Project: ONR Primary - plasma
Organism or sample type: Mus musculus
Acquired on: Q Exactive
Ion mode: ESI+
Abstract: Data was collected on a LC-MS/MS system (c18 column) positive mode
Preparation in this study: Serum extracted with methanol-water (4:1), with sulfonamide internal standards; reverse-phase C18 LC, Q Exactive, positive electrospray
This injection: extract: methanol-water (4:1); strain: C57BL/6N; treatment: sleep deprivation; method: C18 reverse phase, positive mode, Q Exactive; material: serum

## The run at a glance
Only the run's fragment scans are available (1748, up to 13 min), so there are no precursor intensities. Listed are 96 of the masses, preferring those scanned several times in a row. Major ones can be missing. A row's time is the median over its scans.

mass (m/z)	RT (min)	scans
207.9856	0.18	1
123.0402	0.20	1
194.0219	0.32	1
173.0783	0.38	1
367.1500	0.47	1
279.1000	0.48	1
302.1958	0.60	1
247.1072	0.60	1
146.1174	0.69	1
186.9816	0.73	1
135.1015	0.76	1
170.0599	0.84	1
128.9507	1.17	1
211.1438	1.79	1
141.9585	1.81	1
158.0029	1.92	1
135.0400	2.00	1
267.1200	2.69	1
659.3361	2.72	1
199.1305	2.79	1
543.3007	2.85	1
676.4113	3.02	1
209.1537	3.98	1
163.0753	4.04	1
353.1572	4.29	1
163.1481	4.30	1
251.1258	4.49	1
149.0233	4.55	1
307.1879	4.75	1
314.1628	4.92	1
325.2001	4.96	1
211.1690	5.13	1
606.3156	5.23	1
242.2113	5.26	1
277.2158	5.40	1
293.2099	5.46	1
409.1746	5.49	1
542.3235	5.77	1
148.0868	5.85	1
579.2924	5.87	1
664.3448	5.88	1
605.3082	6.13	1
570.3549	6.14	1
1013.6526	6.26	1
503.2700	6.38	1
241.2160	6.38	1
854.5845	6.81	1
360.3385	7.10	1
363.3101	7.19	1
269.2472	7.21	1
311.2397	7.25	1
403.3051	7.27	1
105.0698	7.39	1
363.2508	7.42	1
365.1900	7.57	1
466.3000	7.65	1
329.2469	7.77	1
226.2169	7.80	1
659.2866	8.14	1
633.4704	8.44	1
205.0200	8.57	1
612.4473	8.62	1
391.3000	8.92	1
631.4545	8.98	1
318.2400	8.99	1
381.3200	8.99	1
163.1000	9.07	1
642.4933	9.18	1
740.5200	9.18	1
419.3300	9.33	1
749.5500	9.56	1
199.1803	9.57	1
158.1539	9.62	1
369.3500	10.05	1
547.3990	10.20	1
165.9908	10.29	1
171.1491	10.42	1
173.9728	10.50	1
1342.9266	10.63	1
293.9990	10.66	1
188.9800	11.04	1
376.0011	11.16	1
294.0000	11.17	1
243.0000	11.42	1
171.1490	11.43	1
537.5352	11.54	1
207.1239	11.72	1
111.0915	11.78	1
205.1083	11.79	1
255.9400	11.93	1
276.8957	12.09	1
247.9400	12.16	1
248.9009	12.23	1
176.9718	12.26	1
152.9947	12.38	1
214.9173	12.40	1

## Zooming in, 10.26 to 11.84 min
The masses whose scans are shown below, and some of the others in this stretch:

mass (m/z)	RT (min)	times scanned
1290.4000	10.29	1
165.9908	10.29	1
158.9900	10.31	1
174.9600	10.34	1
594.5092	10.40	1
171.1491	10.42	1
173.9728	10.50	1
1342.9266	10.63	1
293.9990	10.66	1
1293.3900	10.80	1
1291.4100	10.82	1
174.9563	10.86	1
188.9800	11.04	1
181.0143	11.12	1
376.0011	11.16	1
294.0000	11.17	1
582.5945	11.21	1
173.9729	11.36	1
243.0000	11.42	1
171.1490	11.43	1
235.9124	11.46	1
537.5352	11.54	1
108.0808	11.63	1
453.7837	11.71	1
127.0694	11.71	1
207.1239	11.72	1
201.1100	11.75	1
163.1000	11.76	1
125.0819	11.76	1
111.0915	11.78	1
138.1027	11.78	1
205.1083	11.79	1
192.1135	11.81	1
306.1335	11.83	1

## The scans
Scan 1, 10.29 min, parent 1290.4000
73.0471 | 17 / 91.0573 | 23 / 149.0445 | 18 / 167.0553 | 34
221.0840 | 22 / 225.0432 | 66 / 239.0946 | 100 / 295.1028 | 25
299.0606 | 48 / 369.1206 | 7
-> Likely siloxane background ion.

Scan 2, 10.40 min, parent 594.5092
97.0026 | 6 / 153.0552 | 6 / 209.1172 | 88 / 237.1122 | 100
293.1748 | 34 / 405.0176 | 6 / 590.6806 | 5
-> The ion is best explained as C36H68NO5+.
Annotated peaks:
- 153.0552 C8H9O3+
- 209.1172 C12H17O3+
- 237.1122 C13H17O4+
- 293.1748 C17H25O4+

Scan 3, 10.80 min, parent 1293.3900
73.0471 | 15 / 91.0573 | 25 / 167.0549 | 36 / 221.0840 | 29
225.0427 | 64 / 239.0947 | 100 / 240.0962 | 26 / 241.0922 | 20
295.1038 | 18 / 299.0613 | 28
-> Likely siloxane background ion.

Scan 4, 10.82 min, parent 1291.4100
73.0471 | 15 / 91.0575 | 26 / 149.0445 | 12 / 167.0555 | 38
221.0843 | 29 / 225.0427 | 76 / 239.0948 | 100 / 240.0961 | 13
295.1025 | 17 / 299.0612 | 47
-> Likely siloxane background ion.

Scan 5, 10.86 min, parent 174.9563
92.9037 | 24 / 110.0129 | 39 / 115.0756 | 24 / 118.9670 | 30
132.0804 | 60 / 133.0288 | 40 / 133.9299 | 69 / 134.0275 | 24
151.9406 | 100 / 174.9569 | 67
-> No annotation.

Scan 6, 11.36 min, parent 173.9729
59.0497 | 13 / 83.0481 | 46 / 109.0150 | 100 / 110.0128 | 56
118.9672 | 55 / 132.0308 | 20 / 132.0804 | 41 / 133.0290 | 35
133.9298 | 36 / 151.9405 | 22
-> No annotation.

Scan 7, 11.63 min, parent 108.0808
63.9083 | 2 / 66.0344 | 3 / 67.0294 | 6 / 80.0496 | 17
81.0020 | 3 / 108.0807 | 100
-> Composition C7H10N+; not identified further.
Annotated peaks:
- 66.0344 C4H4N+ (loss of C3H6)
- 80.0496 C5H6N+ (loss of C2H4)
- 108.0807 C7H10N+ (precursor)

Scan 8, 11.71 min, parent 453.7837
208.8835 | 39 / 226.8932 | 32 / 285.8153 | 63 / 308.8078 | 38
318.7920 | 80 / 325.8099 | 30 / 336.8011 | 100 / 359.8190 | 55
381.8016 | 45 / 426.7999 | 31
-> Likely inorganic or metal-containing ion.

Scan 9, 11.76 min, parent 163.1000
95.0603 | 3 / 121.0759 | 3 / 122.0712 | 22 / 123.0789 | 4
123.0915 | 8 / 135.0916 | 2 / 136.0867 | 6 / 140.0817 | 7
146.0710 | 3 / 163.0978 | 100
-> Composition C8H11N4+; not identified further.
Annotated peaks:
- 95.0603 C5H7N2+ (loss of C3H4N2)
- 121.0759 C7H9N2+ (loss of CH2N2)
- 122.0712 C6H8N3+ (loss of C2H3N)
- 123.0789 C6H9N3+•
- 123.0915 C7H11N2+ (loss of CN2)
- 136.0867 C7H10N3+ (loss of HCN)
- 146.0710 C8H8N3+ (loss of NH3)
- 163.0978 C8H11N4+ (precursor)

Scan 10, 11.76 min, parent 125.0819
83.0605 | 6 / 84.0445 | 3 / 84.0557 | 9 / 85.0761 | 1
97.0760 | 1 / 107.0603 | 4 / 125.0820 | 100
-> Composition C5H9N4+; not identified further.
Annotated peaks:
- 83.0605 C4H7N2+ (loss of CH2N2)
- 84.0557 C3H6N3+ (loss of C2H3N)
- 85.0761 C4H9N2+ (loss of CN2)
- 125.0820 C5H9N4+ (precursor)

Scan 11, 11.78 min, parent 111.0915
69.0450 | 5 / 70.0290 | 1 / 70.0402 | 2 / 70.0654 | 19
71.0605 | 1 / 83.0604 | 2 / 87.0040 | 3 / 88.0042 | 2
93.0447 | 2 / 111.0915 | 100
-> Composition C6H11N2+; not identified further.
Annotated peaks:
- 69.0450 C3H5N2+ (loss of C3H6)
- 70.0654 C4H8N+ (loss of C2H3N)
- 71.0605 C3H7N2+ (loss of C3H4)
- 83.0604 C4H7N2+ (loss of C2H4)
- 111.0915 C6H11N2+ (precursor)

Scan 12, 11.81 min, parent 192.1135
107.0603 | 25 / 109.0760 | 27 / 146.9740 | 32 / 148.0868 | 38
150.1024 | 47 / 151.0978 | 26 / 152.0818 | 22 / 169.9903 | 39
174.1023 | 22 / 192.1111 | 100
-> Precursor loses H2O to 174.1023, C2H2O to 150.1024. By mass alone: 174.1023 C10H12N3+, 152.0818 C7H10N3O+, 151.0978 C7H11N4+, 150.1024 C8H12N3+, 148.0868 C8H10N3+, 109.0760 C6H9N2+, 107.0603 C6H7N2+.

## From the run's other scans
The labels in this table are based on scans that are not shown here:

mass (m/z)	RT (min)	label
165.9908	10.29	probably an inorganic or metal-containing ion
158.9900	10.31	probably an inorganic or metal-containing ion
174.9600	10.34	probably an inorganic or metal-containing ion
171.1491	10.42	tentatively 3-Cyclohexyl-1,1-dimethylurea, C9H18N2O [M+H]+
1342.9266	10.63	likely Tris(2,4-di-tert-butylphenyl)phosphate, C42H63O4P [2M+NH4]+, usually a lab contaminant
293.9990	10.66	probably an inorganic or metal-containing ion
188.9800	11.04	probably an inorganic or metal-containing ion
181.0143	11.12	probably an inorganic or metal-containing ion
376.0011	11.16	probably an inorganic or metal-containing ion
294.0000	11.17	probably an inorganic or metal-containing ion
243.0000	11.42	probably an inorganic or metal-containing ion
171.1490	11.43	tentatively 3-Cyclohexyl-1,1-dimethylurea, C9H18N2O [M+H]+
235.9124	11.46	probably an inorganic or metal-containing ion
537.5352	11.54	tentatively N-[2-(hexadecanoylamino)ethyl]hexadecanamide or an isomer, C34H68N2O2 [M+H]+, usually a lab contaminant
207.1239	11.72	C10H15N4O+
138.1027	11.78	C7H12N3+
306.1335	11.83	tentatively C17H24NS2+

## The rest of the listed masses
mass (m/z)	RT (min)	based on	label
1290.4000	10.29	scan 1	probably a siloxane background ion
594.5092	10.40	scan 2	C36H68NO5+
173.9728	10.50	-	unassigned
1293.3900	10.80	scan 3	probably a siloxane background ion
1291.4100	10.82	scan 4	probably a siloxane background ion
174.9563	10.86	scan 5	unassigned
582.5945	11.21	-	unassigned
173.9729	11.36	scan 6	unassigned
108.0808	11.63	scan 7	C7H10N+
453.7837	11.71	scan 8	probably an inorganic or metal-containing ion
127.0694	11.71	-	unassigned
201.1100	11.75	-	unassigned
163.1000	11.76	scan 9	C8H11N4+
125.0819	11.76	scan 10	C5H9N4+
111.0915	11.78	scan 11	C6H11N2+
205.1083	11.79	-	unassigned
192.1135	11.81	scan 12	unassigned